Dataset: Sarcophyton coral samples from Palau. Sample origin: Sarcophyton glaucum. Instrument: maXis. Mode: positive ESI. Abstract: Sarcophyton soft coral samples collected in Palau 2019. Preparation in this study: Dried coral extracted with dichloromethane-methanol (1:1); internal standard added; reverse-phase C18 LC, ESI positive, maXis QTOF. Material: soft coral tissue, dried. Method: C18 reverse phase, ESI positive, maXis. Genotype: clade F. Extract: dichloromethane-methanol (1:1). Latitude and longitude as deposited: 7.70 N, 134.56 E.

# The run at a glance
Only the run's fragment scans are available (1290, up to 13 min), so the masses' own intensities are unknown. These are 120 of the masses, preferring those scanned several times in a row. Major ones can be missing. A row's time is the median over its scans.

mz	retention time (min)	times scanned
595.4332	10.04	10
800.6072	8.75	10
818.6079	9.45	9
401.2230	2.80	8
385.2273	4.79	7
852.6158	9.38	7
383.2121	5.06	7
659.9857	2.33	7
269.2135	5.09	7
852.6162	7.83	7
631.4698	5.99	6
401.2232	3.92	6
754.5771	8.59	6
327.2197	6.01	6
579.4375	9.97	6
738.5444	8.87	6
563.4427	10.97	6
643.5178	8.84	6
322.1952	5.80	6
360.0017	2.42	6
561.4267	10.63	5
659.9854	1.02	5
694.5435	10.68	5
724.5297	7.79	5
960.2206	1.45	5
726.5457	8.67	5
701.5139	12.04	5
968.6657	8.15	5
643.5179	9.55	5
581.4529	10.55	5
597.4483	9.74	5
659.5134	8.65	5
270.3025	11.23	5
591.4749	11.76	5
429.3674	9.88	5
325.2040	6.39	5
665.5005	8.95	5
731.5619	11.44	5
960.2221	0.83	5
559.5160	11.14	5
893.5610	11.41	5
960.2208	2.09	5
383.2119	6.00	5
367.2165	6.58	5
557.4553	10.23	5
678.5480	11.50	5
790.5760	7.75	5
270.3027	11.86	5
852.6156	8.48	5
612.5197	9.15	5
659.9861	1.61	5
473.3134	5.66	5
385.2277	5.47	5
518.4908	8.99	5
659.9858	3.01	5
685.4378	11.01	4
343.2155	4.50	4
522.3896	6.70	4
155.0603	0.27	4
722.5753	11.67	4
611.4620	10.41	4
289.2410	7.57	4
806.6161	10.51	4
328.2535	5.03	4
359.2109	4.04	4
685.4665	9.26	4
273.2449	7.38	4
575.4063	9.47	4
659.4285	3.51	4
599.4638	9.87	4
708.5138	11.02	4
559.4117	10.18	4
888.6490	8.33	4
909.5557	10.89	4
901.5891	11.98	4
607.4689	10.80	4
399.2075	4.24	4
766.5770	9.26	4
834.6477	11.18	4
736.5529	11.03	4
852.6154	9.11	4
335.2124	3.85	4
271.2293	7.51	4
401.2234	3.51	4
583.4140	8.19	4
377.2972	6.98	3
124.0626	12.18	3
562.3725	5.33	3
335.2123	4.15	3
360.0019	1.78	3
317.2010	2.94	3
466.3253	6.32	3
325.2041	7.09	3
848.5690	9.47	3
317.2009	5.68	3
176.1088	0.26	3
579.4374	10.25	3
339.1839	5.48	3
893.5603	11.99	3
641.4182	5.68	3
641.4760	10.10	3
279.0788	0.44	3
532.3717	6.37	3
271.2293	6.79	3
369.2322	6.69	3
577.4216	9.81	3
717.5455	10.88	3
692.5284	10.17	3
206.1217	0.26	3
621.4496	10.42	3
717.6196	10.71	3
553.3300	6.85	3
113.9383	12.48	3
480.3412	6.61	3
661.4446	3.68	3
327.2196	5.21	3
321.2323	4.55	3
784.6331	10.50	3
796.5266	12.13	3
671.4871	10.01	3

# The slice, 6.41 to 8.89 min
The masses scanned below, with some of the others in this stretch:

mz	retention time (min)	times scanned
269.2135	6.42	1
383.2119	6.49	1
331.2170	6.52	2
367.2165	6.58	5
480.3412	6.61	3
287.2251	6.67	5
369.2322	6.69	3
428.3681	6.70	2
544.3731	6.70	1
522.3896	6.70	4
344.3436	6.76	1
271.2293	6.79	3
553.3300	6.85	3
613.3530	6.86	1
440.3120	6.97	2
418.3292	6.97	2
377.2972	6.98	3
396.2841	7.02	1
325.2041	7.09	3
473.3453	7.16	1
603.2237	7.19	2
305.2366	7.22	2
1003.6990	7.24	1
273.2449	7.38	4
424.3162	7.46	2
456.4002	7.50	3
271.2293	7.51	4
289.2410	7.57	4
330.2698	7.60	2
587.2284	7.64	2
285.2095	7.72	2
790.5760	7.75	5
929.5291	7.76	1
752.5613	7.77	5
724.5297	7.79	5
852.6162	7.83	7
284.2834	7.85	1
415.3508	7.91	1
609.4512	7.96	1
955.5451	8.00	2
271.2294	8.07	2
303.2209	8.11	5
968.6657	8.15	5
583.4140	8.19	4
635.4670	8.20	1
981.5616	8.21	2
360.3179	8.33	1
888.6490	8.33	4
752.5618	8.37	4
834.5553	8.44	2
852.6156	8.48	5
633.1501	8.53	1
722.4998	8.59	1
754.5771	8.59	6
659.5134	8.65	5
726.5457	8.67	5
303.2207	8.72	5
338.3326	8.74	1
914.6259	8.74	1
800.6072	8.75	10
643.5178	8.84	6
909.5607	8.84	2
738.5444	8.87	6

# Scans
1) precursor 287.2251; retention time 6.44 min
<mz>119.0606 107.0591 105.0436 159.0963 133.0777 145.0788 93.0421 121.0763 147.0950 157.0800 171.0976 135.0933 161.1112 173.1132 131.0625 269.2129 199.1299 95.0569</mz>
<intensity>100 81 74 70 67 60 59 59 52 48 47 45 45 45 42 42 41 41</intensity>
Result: Precursor loses H2O to 269.2129. Small ions: 121.0763 C7H9N2+, 119.0606 C7H7N2+. No confident formula. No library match.

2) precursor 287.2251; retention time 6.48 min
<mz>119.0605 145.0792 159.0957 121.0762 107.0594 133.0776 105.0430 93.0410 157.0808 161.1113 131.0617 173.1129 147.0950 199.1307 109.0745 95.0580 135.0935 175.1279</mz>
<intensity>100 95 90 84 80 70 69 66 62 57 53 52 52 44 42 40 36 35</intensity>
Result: Small ions: 121.0762 C7H9N2+, 119.0605 C7H7N2+. No confident formula. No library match.

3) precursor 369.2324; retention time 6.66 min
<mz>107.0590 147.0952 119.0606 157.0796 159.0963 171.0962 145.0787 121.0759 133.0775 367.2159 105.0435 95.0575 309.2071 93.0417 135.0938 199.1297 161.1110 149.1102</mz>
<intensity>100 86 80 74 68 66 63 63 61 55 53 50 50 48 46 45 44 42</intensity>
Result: Small ions: 121.0759 C7H9N2+, 119.0606 C7H7N2+. No confident formula. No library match.

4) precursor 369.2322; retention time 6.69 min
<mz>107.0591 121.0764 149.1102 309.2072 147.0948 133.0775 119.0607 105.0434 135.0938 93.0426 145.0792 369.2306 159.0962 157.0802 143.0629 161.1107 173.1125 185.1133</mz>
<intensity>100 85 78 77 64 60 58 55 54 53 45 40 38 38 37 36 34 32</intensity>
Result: Small ions: 121.0764 C7H9N2+, 119.0607 C7H7N2+. No confident formula. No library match.

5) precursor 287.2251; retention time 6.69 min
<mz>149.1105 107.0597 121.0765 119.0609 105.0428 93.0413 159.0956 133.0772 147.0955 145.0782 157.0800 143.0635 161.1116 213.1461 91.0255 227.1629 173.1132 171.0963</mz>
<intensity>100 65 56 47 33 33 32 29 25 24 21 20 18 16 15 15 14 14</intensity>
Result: Small ions: 121.0765 C7H9N2+, 119.0609 C7H7N2+. No confident formula. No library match.

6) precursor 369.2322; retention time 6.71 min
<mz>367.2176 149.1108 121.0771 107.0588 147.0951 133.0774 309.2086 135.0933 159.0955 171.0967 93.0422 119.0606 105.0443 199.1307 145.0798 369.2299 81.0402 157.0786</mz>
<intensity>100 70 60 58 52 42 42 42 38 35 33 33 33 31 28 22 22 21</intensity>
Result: Small ions: 119.0606 C7H7N2+, 105.0443 C6H5N2+. No confident formula. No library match.

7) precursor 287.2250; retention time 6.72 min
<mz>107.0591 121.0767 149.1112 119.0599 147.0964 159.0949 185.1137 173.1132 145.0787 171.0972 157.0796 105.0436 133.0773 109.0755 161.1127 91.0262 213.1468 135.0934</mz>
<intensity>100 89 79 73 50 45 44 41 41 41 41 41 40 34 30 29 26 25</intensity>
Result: No confident formula. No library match.

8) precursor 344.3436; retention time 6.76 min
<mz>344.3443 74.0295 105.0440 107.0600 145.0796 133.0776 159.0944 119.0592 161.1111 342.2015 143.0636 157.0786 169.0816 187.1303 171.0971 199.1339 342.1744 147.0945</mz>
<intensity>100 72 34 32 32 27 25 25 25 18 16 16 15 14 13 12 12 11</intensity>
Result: Small ions: 107.0600 C6H7N2+. No confident formula. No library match.

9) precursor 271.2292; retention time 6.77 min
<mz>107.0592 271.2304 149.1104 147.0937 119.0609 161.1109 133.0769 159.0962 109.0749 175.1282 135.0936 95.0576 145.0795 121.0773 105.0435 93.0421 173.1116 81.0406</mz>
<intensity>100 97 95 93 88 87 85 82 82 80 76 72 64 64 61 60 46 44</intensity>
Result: No confident formula. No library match.

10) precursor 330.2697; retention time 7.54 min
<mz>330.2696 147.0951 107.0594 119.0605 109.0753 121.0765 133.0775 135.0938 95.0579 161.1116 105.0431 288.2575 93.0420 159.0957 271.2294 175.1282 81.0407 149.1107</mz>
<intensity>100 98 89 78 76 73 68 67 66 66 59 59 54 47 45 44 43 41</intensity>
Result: Precursor loses C2H2O to 288.2575. Small ions: 121.0765 C7H9N2+, 119.0605 C7H7N2+. No confident formula. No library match.

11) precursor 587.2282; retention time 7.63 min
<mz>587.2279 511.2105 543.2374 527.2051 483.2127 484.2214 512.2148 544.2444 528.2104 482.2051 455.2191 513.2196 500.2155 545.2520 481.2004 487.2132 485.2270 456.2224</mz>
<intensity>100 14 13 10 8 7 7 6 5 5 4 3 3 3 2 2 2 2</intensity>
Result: Precursor loses CO2 to 543.2374, C2H4O2 to 527.2051. No confident formula. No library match.

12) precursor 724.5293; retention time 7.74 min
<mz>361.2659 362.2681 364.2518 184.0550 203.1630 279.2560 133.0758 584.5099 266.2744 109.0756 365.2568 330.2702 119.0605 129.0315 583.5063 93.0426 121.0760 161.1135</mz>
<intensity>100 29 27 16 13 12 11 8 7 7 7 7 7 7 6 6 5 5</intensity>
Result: Small ions: 133.0758 C8H9N2+, 121.0760 C7H9N2+, 119.0605 C7H7N2+, 109.0756 C6H9N2+. No confident formula. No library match.

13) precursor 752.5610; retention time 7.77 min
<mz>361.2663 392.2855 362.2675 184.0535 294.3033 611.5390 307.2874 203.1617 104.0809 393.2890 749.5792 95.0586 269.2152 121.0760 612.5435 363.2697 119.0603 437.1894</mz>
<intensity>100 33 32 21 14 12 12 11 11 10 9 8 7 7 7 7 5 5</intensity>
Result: Precursor loses C2H8NO4P to 611.5390. Small ions: 121.0760 C7H9N2+, 119.0603 C7H7N2+. No confident formula. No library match.

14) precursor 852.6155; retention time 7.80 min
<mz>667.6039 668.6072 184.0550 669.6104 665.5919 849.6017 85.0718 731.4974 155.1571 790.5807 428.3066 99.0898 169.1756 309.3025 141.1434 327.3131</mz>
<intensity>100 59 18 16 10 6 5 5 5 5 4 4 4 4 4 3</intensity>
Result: Ion formula probably C48H87NO9P+. (p = 0.52).
Peaks: 667.6039: C45H79O3+

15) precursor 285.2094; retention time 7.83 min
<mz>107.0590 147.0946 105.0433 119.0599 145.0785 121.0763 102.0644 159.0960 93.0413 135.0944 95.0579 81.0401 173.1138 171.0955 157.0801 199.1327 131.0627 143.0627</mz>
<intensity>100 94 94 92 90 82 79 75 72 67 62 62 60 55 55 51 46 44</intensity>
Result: Small ions: 121.0763 C7H9N2+. No confident formula. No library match.

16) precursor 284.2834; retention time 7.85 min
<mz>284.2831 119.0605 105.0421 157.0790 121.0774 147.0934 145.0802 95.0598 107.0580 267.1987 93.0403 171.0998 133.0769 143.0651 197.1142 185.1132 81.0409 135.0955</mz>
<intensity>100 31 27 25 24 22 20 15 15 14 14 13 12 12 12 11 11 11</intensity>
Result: No confident formula. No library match.

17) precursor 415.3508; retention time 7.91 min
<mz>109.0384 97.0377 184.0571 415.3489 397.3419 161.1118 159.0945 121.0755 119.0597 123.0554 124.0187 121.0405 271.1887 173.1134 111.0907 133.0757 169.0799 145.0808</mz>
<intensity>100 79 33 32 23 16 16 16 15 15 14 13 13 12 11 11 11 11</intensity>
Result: Small ions: 133.0757 C8H9N2+, 123.0554 C6H7N2O+, 121.0755 C7H9N2+. No confident formula. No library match.

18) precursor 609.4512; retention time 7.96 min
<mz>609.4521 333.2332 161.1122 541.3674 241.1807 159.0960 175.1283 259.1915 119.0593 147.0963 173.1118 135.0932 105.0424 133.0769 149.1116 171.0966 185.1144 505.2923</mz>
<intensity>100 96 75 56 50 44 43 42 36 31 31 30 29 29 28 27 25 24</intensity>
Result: No confident formula. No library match.

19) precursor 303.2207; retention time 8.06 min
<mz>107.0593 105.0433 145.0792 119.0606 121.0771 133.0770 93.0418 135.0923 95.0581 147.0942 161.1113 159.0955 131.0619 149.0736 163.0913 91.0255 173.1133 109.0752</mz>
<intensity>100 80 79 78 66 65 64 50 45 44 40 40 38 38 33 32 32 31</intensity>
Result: No confident formula. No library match.

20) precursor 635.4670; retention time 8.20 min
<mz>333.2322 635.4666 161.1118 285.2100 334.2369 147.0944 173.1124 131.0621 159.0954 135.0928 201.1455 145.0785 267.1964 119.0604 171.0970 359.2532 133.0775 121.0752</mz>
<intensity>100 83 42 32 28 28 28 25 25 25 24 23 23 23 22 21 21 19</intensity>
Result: Small ions: 119.0604 C7H7N2+. No confident formula. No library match.

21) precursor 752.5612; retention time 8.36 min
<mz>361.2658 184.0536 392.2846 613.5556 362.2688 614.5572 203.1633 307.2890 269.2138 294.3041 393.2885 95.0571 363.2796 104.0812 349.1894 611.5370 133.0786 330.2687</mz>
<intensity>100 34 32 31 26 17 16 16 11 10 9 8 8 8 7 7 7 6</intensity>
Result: Tentatively the lipid PE O-38:5 (C43H78NO7P, [M+H]+). This scan alone may not settle the call. (p = 0.68).
Peaks: 613.5556: C41H73O3+ | 269.2138: C19H27N+• | 203.1633: C11H23O3+

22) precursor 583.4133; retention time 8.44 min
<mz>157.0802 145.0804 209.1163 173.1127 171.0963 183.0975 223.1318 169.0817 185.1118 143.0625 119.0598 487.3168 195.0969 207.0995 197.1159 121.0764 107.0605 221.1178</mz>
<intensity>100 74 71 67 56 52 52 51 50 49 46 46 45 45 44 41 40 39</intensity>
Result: Small ions: 121.0764 C7H9N2+, 119.0598 C7H7N2+, 107.0605 C6H7N2+. No confident formula. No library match.

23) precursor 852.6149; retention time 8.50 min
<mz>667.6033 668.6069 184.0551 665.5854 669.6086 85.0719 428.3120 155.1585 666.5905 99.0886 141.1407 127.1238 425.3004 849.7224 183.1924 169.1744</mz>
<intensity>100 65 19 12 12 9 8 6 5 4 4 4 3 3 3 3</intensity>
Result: Ion formula probably C48H87NO9P+. (p = 0.52).
Peaks: 667.6033: C45H79O3+ | 428.3120: C20H47NO6P+

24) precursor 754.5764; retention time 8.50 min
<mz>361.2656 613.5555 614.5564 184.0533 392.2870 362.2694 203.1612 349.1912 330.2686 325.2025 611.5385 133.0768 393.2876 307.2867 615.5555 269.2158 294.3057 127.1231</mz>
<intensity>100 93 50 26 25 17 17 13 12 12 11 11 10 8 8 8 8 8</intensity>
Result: Ion formula probably C43H81NO7P+. (p = 0.52).
Peaks: 613.5555: C41H73O3+ | 611.5385: C41H71O3+

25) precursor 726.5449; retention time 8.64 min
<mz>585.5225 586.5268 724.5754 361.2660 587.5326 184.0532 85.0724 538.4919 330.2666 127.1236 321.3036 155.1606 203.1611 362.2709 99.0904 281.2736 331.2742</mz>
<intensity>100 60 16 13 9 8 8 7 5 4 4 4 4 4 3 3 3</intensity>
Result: Ion formula probably C41H77NO7P+. This scan alone may not settle the call. (p = 0.72).
Peaks: 585.5225: C39H69O3+

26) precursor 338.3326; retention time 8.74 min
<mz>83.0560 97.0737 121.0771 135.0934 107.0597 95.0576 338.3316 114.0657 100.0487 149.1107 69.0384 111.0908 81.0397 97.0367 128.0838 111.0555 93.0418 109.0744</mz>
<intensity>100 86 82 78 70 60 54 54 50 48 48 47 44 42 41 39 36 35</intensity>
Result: Small ions: 114.0657 C4H8N3O+, 111.0555 C5H7N2O+. No confident formula. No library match.

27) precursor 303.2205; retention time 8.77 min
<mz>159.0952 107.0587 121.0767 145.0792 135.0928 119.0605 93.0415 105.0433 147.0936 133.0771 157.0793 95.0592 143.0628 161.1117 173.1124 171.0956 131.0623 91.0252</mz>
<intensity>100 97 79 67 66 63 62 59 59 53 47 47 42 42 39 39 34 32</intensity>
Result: No confident formula. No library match.

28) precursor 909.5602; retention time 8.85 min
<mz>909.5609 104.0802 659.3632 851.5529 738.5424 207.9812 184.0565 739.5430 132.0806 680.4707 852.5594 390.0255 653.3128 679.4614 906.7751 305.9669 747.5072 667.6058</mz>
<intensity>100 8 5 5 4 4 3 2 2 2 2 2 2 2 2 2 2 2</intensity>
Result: Precursor loses C6H10O5 to 747.5072. Small ions: 132.0806 C9H10N+. No confident formula. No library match.

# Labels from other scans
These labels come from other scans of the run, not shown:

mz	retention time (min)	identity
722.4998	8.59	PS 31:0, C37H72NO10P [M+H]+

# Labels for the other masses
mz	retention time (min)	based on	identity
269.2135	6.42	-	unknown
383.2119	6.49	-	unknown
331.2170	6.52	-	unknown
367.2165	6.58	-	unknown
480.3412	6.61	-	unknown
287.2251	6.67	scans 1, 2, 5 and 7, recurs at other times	unknown (perhaps background, or a peak's tail)
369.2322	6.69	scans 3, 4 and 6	unknown
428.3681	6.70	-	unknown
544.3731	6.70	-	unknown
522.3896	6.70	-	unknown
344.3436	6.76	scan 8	unknown
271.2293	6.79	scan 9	unknown
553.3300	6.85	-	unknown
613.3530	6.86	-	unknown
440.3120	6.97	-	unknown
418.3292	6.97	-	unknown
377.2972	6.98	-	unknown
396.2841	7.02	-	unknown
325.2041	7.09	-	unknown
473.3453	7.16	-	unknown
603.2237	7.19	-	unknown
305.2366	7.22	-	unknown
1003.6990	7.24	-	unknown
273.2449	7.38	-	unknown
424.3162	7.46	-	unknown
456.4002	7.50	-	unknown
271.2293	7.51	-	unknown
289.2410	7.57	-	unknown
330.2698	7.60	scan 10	unknown
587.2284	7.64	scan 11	unknown
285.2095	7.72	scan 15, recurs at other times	unknown (perhaps background, or a peak's tail)
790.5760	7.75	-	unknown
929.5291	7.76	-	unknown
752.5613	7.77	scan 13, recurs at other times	unknown (perhaps background, or a peak's tail)
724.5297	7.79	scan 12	unknown
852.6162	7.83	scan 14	tentatively C48H87NO9P+
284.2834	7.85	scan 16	unknown
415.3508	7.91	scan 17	unknown
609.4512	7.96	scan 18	unknown
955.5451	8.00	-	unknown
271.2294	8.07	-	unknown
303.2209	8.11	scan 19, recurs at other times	unknown (perhaps background, or a peak's tail)
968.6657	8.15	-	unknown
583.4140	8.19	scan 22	unknown
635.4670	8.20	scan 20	unknown
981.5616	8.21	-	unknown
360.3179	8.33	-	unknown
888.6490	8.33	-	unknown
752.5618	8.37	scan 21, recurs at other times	tentatively PE O-38:5, C43H78NO7P [M+H]+ (perhaps background, or a peak's tail)
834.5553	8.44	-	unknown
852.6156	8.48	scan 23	tentatively C48H87NO9P+
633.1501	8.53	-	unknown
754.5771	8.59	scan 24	tentatively C43H81NO7P+
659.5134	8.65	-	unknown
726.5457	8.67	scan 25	tentatively C41H77NO7P+
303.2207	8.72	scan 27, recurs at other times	unknown (perhaps background, or a peak's tail)
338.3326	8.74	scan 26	unknown
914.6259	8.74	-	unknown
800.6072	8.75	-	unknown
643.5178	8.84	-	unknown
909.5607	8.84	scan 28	unknown
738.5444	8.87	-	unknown